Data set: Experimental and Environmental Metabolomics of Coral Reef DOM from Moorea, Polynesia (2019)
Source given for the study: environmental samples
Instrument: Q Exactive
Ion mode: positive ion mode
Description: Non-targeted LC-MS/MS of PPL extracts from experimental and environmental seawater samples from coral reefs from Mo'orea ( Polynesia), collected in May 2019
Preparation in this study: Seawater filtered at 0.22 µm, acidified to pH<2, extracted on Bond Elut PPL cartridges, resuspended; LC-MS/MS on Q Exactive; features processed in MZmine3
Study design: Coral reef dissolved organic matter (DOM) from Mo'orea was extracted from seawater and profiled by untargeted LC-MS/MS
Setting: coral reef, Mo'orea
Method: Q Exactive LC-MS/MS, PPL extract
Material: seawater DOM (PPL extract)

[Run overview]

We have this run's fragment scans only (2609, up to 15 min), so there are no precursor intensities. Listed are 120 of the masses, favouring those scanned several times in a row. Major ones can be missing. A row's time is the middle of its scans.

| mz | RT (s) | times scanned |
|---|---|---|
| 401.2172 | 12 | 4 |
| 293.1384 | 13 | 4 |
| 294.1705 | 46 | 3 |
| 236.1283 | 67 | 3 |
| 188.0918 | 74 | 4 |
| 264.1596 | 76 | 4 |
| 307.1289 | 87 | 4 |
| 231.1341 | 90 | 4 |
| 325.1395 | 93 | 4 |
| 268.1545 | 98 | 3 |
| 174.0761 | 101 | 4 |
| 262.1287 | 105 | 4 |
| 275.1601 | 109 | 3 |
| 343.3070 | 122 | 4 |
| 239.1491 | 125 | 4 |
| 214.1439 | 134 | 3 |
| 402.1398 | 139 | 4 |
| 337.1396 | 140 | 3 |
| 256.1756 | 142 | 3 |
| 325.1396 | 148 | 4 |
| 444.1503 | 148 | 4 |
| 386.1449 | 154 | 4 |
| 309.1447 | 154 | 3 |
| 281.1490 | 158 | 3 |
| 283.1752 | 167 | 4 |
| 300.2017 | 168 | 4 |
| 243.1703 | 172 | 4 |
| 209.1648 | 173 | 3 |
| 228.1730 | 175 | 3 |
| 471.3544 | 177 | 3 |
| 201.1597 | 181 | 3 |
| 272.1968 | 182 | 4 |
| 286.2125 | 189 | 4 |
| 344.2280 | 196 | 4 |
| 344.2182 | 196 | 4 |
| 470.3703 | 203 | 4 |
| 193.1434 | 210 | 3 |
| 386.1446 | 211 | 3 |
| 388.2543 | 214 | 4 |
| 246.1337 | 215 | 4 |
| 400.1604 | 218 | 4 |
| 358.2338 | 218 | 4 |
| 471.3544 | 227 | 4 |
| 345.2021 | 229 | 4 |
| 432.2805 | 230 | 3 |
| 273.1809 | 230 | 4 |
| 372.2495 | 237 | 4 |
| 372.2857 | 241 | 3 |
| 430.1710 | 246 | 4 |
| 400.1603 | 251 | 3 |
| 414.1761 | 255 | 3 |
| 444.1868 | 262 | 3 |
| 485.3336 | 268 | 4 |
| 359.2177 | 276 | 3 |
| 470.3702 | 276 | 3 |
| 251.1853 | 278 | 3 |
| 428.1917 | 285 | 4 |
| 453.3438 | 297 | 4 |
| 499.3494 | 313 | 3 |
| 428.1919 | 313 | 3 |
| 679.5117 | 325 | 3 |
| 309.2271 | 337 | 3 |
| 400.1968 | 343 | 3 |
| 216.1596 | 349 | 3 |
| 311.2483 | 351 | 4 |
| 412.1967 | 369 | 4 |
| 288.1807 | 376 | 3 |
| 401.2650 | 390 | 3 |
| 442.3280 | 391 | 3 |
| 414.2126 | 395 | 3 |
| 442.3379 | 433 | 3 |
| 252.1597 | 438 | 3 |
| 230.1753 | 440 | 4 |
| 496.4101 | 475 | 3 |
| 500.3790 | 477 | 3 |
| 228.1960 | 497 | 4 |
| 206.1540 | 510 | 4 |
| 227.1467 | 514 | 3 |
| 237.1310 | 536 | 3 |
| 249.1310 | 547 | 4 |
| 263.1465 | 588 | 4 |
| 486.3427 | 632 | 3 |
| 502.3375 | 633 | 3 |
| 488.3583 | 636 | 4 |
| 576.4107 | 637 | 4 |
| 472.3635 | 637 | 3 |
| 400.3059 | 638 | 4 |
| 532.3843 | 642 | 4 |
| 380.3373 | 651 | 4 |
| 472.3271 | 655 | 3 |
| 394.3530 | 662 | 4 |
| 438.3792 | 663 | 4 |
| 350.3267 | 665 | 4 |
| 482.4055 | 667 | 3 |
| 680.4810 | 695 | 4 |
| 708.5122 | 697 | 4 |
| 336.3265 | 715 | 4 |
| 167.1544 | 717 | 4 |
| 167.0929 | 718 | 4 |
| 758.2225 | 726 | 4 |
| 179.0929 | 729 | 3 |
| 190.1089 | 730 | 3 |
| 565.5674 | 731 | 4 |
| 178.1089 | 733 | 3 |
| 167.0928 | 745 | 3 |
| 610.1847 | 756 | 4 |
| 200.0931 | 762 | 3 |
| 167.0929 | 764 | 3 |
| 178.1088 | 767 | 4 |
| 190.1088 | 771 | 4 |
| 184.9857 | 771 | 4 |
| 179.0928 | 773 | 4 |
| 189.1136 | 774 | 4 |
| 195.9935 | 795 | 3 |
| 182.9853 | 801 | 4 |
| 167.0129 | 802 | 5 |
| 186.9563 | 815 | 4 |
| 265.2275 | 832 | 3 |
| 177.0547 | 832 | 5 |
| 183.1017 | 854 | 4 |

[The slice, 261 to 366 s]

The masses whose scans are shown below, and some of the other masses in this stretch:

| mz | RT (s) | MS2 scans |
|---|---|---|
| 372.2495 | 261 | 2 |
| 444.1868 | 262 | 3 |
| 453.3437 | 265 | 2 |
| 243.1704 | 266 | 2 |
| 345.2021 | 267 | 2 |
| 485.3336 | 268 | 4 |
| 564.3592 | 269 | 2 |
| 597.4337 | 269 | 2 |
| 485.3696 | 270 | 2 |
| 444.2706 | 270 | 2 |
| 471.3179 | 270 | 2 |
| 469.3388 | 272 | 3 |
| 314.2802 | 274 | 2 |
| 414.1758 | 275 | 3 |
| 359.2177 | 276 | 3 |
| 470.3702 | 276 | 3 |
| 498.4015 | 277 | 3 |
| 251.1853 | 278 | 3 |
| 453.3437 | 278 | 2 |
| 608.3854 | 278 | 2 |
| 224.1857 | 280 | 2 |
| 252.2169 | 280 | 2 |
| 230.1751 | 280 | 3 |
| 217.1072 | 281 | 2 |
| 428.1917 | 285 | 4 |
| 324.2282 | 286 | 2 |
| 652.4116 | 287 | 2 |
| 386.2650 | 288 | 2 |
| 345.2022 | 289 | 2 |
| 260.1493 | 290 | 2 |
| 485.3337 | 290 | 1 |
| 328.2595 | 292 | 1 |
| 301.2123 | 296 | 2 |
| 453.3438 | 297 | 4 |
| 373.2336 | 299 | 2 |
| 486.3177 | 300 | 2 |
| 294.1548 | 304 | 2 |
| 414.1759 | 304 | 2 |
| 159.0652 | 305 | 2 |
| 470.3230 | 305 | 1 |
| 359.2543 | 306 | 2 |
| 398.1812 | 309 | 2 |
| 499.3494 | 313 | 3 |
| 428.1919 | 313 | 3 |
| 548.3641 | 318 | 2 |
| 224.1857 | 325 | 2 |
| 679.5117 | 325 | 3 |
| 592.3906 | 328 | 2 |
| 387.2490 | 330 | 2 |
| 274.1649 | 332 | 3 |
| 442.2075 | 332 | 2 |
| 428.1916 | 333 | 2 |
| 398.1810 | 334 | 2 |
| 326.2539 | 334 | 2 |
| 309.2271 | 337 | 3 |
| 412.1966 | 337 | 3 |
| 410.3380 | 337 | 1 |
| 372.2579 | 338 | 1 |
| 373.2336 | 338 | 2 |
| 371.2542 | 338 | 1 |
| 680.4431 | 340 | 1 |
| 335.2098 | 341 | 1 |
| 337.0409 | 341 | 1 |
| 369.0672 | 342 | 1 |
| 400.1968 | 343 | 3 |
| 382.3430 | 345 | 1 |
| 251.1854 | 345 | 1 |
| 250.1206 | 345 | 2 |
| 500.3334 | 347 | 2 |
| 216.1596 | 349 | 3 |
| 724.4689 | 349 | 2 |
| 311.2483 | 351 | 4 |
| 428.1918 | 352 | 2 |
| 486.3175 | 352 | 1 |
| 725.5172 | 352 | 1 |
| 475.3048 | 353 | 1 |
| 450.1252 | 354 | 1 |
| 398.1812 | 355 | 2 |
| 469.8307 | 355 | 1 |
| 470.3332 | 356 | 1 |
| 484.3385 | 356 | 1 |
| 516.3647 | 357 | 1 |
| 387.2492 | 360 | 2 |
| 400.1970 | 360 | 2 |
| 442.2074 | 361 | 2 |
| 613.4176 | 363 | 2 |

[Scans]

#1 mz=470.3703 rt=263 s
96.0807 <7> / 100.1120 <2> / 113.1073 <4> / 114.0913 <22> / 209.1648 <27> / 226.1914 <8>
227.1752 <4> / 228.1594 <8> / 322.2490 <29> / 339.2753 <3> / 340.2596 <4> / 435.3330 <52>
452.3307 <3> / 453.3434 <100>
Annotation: Ion formula C24H48N5O4+; adduct and structure open. Confidence 0.97. Class: Lactams.
Peaks:
  453.3434 C24H45N4O4+ (loss of NH3)
  435.3330 C24H43N4O3+ (loss of H2O + NH3)
  340.2596 C18H34N3O3+
  322.2490 C18H32N3O2+
  228.1594 C12H22NO3+
  227.1752 C12H23N2O2+
  226.1914 C12H24N3O+
  209.1648 C12H21N2O+
  114.0913 C6H12NO+
  96.0807 C6H10N+

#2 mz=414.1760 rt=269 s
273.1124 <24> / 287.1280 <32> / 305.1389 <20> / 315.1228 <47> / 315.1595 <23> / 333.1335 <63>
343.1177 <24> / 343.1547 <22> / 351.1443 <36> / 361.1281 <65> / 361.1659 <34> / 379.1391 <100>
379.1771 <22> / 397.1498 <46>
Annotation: Ion C19H28NO9+, likely [M+NH4]+ of C19H24O9; structure open. Confidence 0.99.
Peaks:
  397.1498 C19H25O9+ (loss of NH3)
  379.1391 C19H23O8+ (loss of H2O + NH3)
  361.1281 C19H21O7+ (loss of 2 H2O + NH3)
  351.1443 C18H23O7+ (loss of CH5NO2)
  343.1177 C19H19O6+
  333.1335 C18H21O6+
  315.1228 C18H19O5+
  305.1389 C17H21O5+
  287.1280 C17H19O4+
  273.1124 C16H17O4+

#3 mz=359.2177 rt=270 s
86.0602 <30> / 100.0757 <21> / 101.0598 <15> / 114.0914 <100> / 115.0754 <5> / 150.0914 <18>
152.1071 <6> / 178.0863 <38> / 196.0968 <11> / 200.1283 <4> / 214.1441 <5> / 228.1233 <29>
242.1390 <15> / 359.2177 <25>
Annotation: Ion C17H31N2O6+, likely [M+H]+ of C17H30N2O6; structure open. Confidence 0.96. Class: Carboxylic acids and derivatives.
Peaks:
  359.2177 C17H31N2O6+ precursor
  242.1390 C12H20NO4+
  228.1233 C11H18NO4+
  214.1441 C11H20NO3+
  200.1283 C10H18NO3+
  196.0968 C10H14NO3+
  178.0863 C10H12NO2+
  152.1071 C9H14NO+
  150.0914 C9H12NO+
  115.0754 C6H11O2+
  114.0914 C6H12NO+
  101.0598 C5H9O2+
  100.0757 C5H10NO+
  86.0602 C4H8NO+

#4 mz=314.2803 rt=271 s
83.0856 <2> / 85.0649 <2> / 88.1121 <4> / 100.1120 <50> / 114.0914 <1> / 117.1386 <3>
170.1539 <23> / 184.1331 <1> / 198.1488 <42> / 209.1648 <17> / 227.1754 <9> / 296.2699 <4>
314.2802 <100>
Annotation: Ion C17H36N3O2+, likely [M+H]+ of C17H35N3O2; structure open. Confidence 0.98.
Peaks:
  314.2802 C17H36N3O2+ precursor
  296.2699 C17H34N3O+ (loss of H2O)
  227.1754 C12H23N2O2+ (loss of C5H13N)
  198.1488 C11H20NO2+
  170.1539 C10H20NO+
  117.1386 C6H17N2+
  100.1120 C6H14N+
  88.1121 C5H14N+
Structure candidates for C17H35N3O2 [M+H]+, most likely first:
  CCCCCNC(=O)CCCCC(=O)NCCCCCCN (in silico) (0.20)
  not listed (0.80)

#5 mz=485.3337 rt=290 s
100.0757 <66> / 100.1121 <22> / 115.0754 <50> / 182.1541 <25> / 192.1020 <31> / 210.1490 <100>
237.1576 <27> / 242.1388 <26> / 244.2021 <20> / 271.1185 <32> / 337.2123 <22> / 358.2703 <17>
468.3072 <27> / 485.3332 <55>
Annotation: Ion C24H45N4O6+, likely [M+H]+ of C24H44N4O6; structure open. Confidence 0.99.
Peaks:
  485.3332 C24H45N4O6+ precursor
  468.3072 C24H42N3O6+ (loss of NH3)
  358.2703 C18H36N3O4+
  337.2123 C18H29N2O4+
  271.1185 C13H19O6+
  244.2021 C12H26N3O2+
  242.1388 C12H20NO4+
  210.1490 C12H20NO2+
  192.1020 C11H14NO2+
  182.1541 C11H20NO+
  115.0754 C6H11O2+
  100.1121 C6H14N+
  100.0757 C5H10NO+

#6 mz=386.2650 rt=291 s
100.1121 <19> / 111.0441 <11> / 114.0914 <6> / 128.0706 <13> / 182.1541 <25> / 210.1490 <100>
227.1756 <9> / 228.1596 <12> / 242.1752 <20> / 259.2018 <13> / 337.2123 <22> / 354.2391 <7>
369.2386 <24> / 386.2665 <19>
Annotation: Ion C19H36N3O5+, likely [M+H]+ of C19H35N3O5; structure open. Confidence 0.92.
Peaks:
  386.2665 C19H36N3O5+ precursor
  369.2386 C19H33N2O5+ (loss of NH3)
  354.2391 C18H32N3O4+ (loss of CH4O)
  337.2123 C18H29N2O4+
  259.2018 C13H27N2O3+
  242.1752 C13H24NO3+
  228.1596 C12H22NO3+
  227.1756 C12H23N2O2+
  210.1490 C12H20NO2+
  182.1541 C11H20NO+
  128.0706 C6H10NO2+
  114.0914 C6H12NO+
  111.0441 C6H7O2+
  100.1121 C6H14N+

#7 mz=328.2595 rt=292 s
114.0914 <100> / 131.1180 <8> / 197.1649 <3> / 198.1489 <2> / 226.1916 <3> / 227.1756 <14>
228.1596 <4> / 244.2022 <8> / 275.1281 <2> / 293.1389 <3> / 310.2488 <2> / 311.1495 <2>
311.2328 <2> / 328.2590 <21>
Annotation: Ion C17H34N3O3+, likely [M+H]+ of C17H33N3O3; structure open. Confidence 0.93. Class: Fatty Acyls.
Peaks:
  328.2590 C17H34N3O3+ precursor
  244.2022 C12H26N3O2+ (loss of C5H8O)
  228.1596 C12H22NO3+
  227.1756 C12H23N2O2+
  131.1180 C6H15N2O+
  114.0914 C6H12NO+

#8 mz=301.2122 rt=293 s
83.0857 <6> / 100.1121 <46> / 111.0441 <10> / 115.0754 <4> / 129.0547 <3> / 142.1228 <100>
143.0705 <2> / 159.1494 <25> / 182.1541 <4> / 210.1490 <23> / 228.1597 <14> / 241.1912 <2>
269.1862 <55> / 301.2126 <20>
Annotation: Ion C15H29N2O4+, likely [M+H]+ of C15H28N2O4; structure open. Confidence 1.00. Class: Fatty Acyls.
Peaks:
  301.2126 C15H29N2O4+ precursor
  269.1862 C14H25N2O3+ (loss of CH4O)
  228.1597 C12H22NO3+ (loss of C3H7NO)
  210.1490 C12H20NO2+ (loss of C3H9NO2)
  182.1541 C11H20NO+
  159.1494 C8H19N2O+
  142.1228 C8H16NO+
  115.0754 C6H11O2+
  111.0441 C6H7O2+
  100.1121 C6H14N+
  83.0857 C6H11+
Structure candidates for C15H28N2O4 [M+H]+, most likely first:
  CC(=O)NCCCCCCNC(=O)CCCCCC(=O)O (in silico) (0.06)
  COC(=O)CCCCC(=O)NCCCCCCNC(C)=O (in silico) (0.06)
  not listed (0.88)

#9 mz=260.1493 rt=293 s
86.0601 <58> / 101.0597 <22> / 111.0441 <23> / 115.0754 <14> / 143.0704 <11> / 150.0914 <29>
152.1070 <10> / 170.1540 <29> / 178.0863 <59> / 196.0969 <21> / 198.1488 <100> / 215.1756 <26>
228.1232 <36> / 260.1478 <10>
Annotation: Ion formula C12H22NO5+; adduct and structure open. Confidence 0.99.
Peaks:
  260.1478 C12H22NO5+ precursor
  228.1232 C11H18NO4+ (loss of CH4O)
  198.1488 C11H20NO2+ (loss of CH2O3)
  196.0969 C10H14NO3+
  178.0863 C10H12NO2+
  170.1540 C10H20NO+ (loss of C2H2O4)
  152.1070 C9H14NO+
  150.0914 C9H12NO+
  143.0704 C7H11O3+
  115.0754 C6H11O2+
  111.0441 C6H7O2+
  101.0597 C5H9O2+
  86.0601 C4H8NO+

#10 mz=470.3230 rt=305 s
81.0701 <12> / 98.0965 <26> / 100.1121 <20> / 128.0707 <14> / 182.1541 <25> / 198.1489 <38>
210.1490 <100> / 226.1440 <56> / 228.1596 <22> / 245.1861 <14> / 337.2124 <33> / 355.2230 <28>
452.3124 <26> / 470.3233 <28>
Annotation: Ion C24H44N3O6+, likely [M+H]+ of C24H43N3O6; structure open. Confidence 0.87.
Peaks:
  470.3233 C24H44N3O6+ precursor
  452.3124 C24H42N3O5+ (loss of H2O)
  355.2230 C18H31N2O5+
  337.2124 C18H29N2O4+
  245.1861 C12H25N2O3+
  228.1596 C12H22NO3+
  226.1440 C12H20NO3+
  210.1490 C12H20NO2+
  198.1489 C11H20NO2+
  182.1541 C11H20NO+
  128.0707 C6H10NO2+
  100.1121 C6H14N+
  98.0965 C6H12N+
  81.0701 C6H9+

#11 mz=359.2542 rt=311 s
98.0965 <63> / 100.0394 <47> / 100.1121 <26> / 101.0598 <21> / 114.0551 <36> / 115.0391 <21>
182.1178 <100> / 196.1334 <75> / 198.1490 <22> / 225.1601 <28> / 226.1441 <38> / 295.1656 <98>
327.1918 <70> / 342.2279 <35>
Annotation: Ion C18H35N2O5+, likely [M+H]+ of C18H34N2O5; structure open. Confidence 0.81.
Peaks:
  342.2279 C18H32NO5+ (loss of NH3)
  226.1441 C12H20NO3+
  225.1601 C12H21N2O2+
  198.1490 C11H20NO2+
  196.1334 C11H18NO2+
  182.1178 C10H16NO2+
  115.0391 C5H7O3+
  114.0551 C5H8NO2+
  101.0598 C5H9O2+
  100.1121 C6H14N+
  100.0394 C4H6NO2+
  98.0965 C6H12N+

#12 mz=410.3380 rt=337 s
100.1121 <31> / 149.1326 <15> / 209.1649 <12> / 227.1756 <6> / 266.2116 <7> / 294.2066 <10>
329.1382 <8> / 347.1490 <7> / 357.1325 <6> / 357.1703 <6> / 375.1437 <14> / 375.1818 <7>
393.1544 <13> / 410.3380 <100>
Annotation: Tentative composition C23H44N3O3+. Confidence 0.75.
Peaks:
  410.3380 C23H44N3O3+ precursor
  294.2066 C17H28NO3+
  266.2116 C16H28NO2+
  227.1756 C12H23N2O2+
  209.1649 C12H21N2O+
  149.1326 C11H17+
  100.1121 C6H14N+

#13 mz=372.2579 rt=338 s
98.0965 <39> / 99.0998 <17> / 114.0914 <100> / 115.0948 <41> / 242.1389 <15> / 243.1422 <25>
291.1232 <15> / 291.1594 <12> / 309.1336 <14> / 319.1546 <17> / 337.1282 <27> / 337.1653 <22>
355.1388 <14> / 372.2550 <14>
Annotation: Ion formula C19H35N2O5+; adduct and structure open. What was isolated is the M+1 isotope of that ion.

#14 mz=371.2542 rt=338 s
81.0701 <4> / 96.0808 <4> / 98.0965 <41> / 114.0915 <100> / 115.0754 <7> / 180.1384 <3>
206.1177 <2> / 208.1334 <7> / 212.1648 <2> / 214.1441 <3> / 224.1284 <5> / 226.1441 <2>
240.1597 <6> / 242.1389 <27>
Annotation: Ion C19H35N2O5+, likely [M+H]+ of C19H34N2O5; structure open. Confidence 0.76. Class: Fatty Acyls.
Peaks:
  242.1389 C12H20NO4+
  240.1597 C13H22NO3+
  224.1284 C12H18NO3+
  208.1334 C12H18NO2+
  115.0754 C6H11O2+
  114.0915 C6H12NO+
  98.0965 C6H12N+
  81.0701 C6H9+

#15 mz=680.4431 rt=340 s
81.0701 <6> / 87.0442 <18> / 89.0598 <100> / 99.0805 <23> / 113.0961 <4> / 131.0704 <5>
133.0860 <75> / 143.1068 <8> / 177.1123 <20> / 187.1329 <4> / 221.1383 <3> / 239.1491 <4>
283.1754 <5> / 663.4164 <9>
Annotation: [M+NH4]+ of C30H62O15; a weak lead is OCCOCCOCCOCCOCCOCCOCCCCOCCOCCOCCOCCOCCOCCOCCO or something close to it. Confidence 0.52. Class: Organooxygen compounds.
Peaks:
  663.4164 C30H63O15+ (loss of NH3)
  283.1754 C12H27O7+
  239.1491 C10H23O6+
  187.1329 C10H19O3+
  177.1123 C8H17O4+
  143.1068 C8H15O2+
  133.0860 C6H13O3+
  131.0704 C6H11O3+
  99.0805 C6H11O+
  89.0598 C4H9O2+
  87.0442 C4H7O2+
  81.0701 C6H9+

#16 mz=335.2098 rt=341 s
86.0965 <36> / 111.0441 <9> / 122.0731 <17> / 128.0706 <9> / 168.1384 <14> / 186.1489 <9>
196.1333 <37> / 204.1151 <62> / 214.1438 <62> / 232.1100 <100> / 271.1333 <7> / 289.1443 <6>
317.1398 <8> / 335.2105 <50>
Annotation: Probably not a sample metabolite as such: calcium adduct ion, CaC13H33N3O4+. Confidence 0.56.

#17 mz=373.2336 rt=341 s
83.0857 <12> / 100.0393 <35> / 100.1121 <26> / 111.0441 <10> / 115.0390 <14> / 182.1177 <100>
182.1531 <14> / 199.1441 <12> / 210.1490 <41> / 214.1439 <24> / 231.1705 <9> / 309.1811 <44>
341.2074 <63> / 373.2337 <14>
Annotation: [M+H]+ of C18H32N2O6; a weak lead is COC(=O)CCCC(=O)NCCCCCCNC(=O)CCCC(=O)OC or something close to it. Confidence 0.51. Class: Fatty Acyls.
Peaks:
  373.2337 C18H33N2O6+ precursor
  341.2074 C17H29N2O5+ (loss of CH4O)
  309.1811 C16H25N2O4+
  231.1705 C11H23N2O3+
  214.1439 C11H20NO3+
  210.1490 C12H20NO2+
  199.1441 C10H19N2O2+
  182.1531 C11H20NO+
  182.1177 C10H16NO2+
  115.0390 C5H7O3+
  111.0441 C6H7O2+
  100.1121 C6H14N+
  100.0393 C4H6NO2+
  83.0857 C6H11+

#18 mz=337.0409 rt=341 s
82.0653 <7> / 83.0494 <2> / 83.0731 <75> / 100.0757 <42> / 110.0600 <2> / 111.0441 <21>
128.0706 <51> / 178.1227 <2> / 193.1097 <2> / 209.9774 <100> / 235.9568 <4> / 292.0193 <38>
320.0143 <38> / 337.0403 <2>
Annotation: Mass differences fit NH3 to 320.0143, CH3NO to 292.0193. Ranked ion formulas (unconfirmed): C8H15N2NaO9P+, score 0.56; C15H14ClN2O3S+, score 0.40. The first would be C8H15N2O9P as [M+Na]+. Assuming C8H15N2NaO9P+: fragments: 320.0143 C8H12NNaO9P+, 292.0193 C7H12NNaO8P+, 235.9568 C3H4NNaO8P+, 209.9774 C2H6NNaO7P+, 128.0706 C6H10NO2+, 111.0441 C6H7O2+, 100.0757 C5H10NO+, 82.0653 C5H8N+. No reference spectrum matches.

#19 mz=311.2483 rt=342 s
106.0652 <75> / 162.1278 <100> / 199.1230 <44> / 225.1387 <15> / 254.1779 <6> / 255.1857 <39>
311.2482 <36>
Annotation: [M+H]+ of C21H30N2; best candidate, uncertain: N-butan-2-yl-4-[[4-(butan-2-ylamino)phenyl]methyl]aniline, CCC(C)Nc1ccc(Cc2ccc(NC(C)CC)cc2)cc1. Confidence 0.69. Class: Benzene and substituted derivatives.
Peaks:
  311.2482 C21H31N2+ precursor
  255.1857 C17H23N2+ (loss of C4H8)
  225.1387 C15H17N2+ (loss of C6H14)
  199.1230 C13H15N2+
  162.1278 C11H16N+
  106.0652 C7H8N+
Structure candidates for C21H30N2 [M+H]+, most likely first:
  N-butan-2-yl-4-[[4-(butan-2-ylamino)phenyl]methyl]aniline, CCC(C)Nc1ccc(Cc2ccc(NC(C)CC)cc2)cc1 (0.69)
  4-[(4-amino-3-butan-2-ylphenyl)methyl]-2-butan-2-ylaniline, CCC(C)c1cc(Cc2ccc(N)c(C(C)CC)c2)ccc1N (0.04)
  not listed (0.27)

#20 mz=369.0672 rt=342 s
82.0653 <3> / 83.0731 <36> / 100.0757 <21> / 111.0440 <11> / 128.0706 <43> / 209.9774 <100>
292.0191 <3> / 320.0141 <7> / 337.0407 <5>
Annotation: Ranked ion formulas (unconfirmed): C16H18ClN2O4S+, score 0.53. The first would be C16H17ClN2O4S as [M+H]+. Assuming C16H18ClN2O4S+: fragment formulas: 337.0407 C15H14ClN2O3S+, 320.0141 C15H11ClNO3S+, 209.9774 C9H5ClNOS+, 128.0706 C6H10NO2+, 111.0440 C6H7O2+, 100.0757 C5H10NO+. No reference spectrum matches.

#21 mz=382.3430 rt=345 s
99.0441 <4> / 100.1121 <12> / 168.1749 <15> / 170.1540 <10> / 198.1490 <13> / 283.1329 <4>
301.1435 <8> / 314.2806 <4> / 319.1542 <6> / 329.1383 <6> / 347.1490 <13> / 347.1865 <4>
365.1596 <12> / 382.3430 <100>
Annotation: Tentative composition C22H44N3O2+. This scan alone may not settle the call.

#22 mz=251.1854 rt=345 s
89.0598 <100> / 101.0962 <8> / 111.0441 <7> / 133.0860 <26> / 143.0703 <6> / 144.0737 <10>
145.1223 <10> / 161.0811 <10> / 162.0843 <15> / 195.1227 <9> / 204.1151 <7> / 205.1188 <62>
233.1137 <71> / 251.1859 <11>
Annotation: [M+H]+ of C12H26O5; a weak lead is Tetraethyleneglycol monobutyl ether, CCCCOCCOCCOCCOCCO or something close to it. Some main peaks are unassigned, so the spectrum may be mixed.

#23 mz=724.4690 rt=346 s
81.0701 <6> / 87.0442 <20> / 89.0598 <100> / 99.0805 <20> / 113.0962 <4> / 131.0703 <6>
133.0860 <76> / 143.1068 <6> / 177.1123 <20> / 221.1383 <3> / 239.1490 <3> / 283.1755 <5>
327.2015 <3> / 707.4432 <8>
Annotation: Ion C32H70NO16+, likely [M+NH4]+ of C32H66O16; structure open. Confidence 0.80. Class: Organooxygen compounds.
Peaks:
  707.4432 C32H67O16+ (loss of NH3)
  283.1755 C12H27O7+
  177.1123 C8H17O4+
  143.1068 C8H15O2+
  133.0860 C6H13O3+
  131.0703 C6H11O3+
  113.0962 C7H13O+
  99.0805 C6H11O+
  89.0598 C4H9O2+
  87.0442 C4H7O2+
  81.0701 C6H9+

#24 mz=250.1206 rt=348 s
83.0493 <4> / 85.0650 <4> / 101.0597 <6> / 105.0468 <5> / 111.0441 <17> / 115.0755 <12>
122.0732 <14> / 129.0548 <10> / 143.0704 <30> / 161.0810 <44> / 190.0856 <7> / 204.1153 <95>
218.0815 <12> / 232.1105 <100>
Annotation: Ion C11H21ClNO3+, likely [M+H]+ of C11H20ClNO3; structure open. Confidence 0.76. Class: Fatty Acyls.
Peaks:
  232.1105 C11H19ClNO2+ (loss of H2O)
  204.1153 C10H19ClNO+ (loss of CH2O2)
  143.0704 C7H11O3+
  129.0548 C6H9O3+
  122.0732 C5H13ClN+
  115.0755 C6H11O2+
  111.0441 C6H7O2+
  105.0468 C5H10Cl+
  101.0597 C5H9O2+
  85.0650 C5H9O+
Structure candidates for C11H20ClNO3 [M+H]+, most likely first:
  O=C(O)CCCCC(=O)NCCCCCCl (in silico) (0.21)
  not listed (0.79)

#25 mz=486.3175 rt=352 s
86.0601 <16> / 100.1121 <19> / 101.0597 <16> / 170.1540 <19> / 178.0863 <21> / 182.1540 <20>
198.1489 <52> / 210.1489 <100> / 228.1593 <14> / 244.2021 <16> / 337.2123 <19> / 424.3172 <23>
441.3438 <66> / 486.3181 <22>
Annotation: Ion C24H44N3O7+, likely [M+H]+ of C24H43N3O7; structure open. Confidence 0.87.
Peaks:
  486.3181 C24H44N3O7+ precursor
  424.3172 C23H42N3O4+ (loss of CH2O3)
  337.2123 C18H29N2O4+
  244.2021 C12H26N3O2+
  228.1593 C12H22NO3+
  210.1489 C12H20NO2+
  198.1489 C11H20NO2+
  182.1540 C11H20NO+
  178.0863 C10H12NO2+
  170.1540 C10H20NO+
  101.0597 C5H9O2+
  100.1121 C6H14N+
  86.0601 C4H8NO+

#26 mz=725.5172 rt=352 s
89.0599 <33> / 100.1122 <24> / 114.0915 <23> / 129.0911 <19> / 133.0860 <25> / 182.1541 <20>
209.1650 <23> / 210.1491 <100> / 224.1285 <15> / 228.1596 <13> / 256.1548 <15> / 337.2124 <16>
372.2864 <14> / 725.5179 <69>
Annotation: By mass alone: 133.0860 C6H13O3+, 129.0911 C7H13O2+, 114.0915 C6H12NO+, 100.1122 C6H14N+, 89.0599 C4H9O2+. Possible markers: 133.0860 (polyethylene glycol unit), 89.0599 (polyethylene glycol unit). No confident formula. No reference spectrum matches.

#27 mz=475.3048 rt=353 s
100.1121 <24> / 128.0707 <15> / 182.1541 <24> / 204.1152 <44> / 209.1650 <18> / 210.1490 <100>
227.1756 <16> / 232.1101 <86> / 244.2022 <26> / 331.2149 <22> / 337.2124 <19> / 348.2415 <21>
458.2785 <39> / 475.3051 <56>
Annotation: Mass differences fit NH3 to 458.2785. By mass alone: 128.0707 C6H10NO2+, 100.1121 C6H14N+. Ranked ion formulas (unconfirmed): C27H40N4NaO2+, score 0.41. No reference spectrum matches.

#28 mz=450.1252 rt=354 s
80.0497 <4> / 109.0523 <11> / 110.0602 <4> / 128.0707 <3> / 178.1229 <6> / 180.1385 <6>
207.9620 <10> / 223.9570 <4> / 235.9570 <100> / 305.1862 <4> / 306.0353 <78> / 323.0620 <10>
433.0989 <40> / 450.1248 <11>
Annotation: Mass differences fit NH3 to 433.0989. Ranked ion formulas (unconfirmed): C21H25ClN3O4S+, score 0.56. Assuming C21H25ClN3O4S+: assigned ions: 433.0989 C21H22ClN2O4S+, 323.0620 C15H16ClN2O2S+, 306.0353 C15H13ClNO2S+, 180.1385 C11H18NO+, 178.1229 C11H16NO+, 109.0523 C3H10ClN2+. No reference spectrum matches.

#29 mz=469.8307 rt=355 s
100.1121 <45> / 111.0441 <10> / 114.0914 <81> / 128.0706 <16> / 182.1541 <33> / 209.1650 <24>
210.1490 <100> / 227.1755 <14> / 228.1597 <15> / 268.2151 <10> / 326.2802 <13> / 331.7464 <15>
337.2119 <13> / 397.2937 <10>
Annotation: By mass alone: 128.0706 C6H10NO2+, 114.0914 C6H12NO+, 111.0441 C6H7O2+, 100.1121 C6H14N+. No confident formula. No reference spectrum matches.

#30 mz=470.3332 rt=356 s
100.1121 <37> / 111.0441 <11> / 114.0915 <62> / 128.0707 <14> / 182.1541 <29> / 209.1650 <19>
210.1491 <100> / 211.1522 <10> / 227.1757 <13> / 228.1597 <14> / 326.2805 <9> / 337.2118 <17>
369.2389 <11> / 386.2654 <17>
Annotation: By mass alone: 128.0707 C6H10NO2+, 114.0915 C6H12NO+, 111.0441 C6H7O2+, 100.1121 C6H14N+. No confident formula. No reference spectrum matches.

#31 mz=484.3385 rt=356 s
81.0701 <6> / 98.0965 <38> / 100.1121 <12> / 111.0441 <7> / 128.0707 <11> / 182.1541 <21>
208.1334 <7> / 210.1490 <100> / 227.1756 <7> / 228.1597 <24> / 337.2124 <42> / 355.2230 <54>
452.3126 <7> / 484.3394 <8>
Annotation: Tentative composition C25H46N3O6+. Confidence 0.73.
Peaks:
  484.3394 C25H46N3O6+ precursor
  452.3126 C24H42N3O5+ (loss of CH4O)
  355.2230 C18H31N2O5+
  337.2124 C18H29N2O4+
  228.1597 C12H22NO3+
  227.1756 C12H23N2O2+
  210.1490 C12H20NO2+
  208.1334 C12H18NO2+
  182.1541 C11H20NO+
  128.0707 C6H10NO2+
  111.0441 C6H7O2+
  100.1121 C6H14N+
  98.0965 C6H12N+
  81.0701 C6H9+

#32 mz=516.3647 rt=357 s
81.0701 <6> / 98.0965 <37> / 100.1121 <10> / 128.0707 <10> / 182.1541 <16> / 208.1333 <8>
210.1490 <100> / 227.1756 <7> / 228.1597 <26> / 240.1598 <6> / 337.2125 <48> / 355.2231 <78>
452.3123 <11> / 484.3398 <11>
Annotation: Tentative composition C26H50N3O7+. Confidence 0.53.
Peaks:
  484.3398 C25H46N3O6+ (loss of CH4O)
  452.3123 C24H42N3O5+
  355.2231 C18H31N2O5+
  240.1598 C13H22NO3+
  228.1597 C12H22NO3+
  227.1756 C12H23N2O2+
  210.1490 C12H20NO2+
  208.1333 C12H18NO2+
  182.1541 C11H20NO+
  128.0707 C6H10NO2+
  100.1121 C6H14N+
  98.0965 C6H12N+
  81.0701 C6H9+

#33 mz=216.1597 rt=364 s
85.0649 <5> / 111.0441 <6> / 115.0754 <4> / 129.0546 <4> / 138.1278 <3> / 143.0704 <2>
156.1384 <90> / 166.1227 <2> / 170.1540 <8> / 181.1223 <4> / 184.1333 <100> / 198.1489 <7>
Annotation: Ion formula C11H22NO3+; adduct and structure open. Confidence 1.00. Class: Fatty Acyls.
Peaks:
  198.1489 C11H20NO2+ (loss of H2O)
  184.1333 C10H18NO2+ (loss of CH4O)
  170.1540 C10H20NO+ (loss of CH2O2)
  156.1384 C9H18NO+ (loss of C2H4O2)
  129.0546 C6H9O3+ (loss of C5H13N)
  111.0441 C6H7O2+
  85.0649 C5H9O+

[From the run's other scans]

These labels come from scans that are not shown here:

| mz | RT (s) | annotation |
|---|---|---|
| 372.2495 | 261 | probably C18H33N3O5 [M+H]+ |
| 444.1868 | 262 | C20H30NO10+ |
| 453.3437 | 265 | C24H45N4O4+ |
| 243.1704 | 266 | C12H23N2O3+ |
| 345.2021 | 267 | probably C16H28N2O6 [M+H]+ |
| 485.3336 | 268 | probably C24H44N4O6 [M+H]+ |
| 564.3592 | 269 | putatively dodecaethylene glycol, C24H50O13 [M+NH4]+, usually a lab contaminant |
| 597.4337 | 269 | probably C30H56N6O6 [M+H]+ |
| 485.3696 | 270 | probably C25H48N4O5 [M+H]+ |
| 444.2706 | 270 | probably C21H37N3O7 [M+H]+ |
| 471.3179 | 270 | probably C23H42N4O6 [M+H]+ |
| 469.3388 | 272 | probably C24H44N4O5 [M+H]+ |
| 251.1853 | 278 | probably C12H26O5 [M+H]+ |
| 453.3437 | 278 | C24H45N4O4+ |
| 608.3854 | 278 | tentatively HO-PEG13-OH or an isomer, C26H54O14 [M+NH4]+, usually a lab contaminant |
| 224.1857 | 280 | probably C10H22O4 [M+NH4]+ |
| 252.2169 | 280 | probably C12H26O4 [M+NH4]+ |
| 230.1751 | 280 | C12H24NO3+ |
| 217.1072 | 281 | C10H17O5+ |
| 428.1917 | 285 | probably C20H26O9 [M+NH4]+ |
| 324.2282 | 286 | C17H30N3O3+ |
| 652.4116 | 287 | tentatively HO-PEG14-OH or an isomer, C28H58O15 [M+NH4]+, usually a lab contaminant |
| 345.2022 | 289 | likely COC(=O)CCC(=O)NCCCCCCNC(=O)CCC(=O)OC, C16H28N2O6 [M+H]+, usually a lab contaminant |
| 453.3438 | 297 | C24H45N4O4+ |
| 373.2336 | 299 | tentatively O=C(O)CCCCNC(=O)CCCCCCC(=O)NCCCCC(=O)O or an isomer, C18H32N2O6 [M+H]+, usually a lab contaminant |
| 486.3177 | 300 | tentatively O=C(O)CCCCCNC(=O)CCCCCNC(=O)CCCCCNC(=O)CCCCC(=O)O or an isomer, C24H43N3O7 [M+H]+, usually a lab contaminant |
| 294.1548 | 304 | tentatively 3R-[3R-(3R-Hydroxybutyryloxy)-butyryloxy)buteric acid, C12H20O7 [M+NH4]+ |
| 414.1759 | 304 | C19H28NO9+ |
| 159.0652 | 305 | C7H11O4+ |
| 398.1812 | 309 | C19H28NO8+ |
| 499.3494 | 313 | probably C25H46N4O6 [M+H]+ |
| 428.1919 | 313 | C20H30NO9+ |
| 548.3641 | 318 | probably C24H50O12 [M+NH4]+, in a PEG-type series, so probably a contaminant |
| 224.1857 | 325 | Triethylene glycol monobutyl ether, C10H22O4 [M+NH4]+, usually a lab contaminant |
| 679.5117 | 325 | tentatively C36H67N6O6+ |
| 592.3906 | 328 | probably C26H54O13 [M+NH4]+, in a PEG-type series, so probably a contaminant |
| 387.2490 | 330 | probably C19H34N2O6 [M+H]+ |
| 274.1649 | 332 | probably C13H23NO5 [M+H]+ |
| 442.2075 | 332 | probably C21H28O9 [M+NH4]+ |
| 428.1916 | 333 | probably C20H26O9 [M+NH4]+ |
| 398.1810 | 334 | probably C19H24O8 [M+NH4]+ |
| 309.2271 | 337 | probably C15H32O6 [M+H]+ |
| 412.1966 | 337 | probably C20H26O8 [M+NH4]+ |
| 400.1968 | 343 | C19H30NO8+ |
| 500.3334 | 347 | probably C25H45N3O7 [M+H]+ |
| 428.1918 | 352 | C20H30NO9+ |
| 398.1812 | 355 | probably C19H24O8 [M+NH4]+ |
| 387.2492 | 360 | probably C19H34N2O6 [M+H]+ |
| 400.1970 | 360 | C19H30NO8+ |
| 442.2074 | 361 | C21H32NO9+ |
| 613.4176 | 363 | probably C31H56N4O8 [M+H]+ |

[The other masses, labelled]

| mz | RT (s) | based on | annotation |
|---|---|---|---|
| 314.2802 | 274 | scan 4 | probably C17H35N3O2 [M+H]+ |
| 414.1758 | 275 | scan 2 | probably C19H24O9 [M+NH4]+ |
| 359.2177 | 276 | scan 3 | probably C17H30N2O6 [M+H]+ |
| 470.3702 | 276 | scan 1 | C24H48N5O4+ |
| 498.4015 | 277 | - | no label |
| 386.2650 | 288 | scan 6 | probably C19H35N3O5 [M+H]+ |
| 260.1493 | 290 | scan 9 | C12H22NO5+ |
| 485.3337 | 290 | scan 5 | probably C24H44N4O6 [M+H]+ |
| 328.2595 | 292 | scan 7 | probably C17H33N3O3 [M+H]+ |
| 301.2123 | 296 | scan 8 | probably C15H28N2O4 [M+H]+ |
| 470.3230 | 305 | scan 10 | probably C24H43N3O6 [M+H]+ |
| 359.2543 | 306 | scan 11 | probably C18H34N2O5 [M+H]+ |
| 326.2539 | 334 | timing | probably [M+NH4]+ of the molecule that gives 309.2271 (C15H32O6) |
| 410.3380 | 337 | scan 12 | tentatively C23H44N3O3+ |
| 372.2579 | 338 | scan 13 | perhaps an isotope peak of C19H35N2O5+ |
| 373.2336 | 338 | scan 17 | tentatively COC(=O)CCCC(=O)NCCCCCCNC(=O)CCCC(=O)OC or an isomer, C18H32N2O6 [M+H]+, usually a lab contaminant |
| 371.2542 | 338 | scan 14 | probably C19H34N2O5 [M+H]+ |
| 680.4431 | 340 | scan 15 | tentatively OCCOCCOCCOCCOCCOCCOCCCCOCCOCCOCCOCCOCCOCCOCCO or an isomer, C30H62O15 [M+NH4]+, usually a lab contaminant |
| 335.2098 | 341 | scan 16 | probably a calcium adduct ion |
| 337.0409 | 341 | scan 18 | no label |
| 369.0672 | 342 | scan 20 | no label |
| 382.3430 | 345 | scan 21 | tentatively C22H44N3O2+ |
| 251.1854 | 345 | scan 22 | tentatively Tetraethyleneglycol monobutyl ether or an isomer, C12H26O5 [M+H]+ (the spectrum may be mixed), usually a lab contaminant |
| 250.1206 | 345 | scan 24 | probably C11H20ClNO3 [M+H]+ |
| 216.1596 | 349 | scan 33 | C11H22NO3+ |
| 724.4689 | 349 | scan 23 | probably C32H66O16 [M+NH4]+, in a PEG-type series, so probably a contaminant |
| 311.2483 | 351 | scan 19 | tentatively N-butan-2-yl-4-[[4-(butan-2-ylamino)phenyl]methyl]aniline, C21H30N2 [M+H]+, usually a lab contaminant |
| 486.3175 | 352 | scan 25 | probably C24H43N3O7 [M+H]+ |
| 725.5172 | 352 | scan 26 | no label |
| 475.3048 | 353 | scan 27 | no label |
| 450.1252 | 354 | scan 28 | no label |
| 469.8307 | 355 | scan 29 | no label |
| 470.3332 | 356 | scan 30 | no label |
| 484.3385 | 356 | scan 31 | tentatively C25H46N3O6+ |
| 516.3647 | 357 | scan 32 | tentatively C26H50N3O7+ |

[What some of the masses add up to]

- At 337 s, 2 masses probably come from one molecule, C15H32O6: 309.2271 [M+H]+ and 326.2539 [M+NH4]+.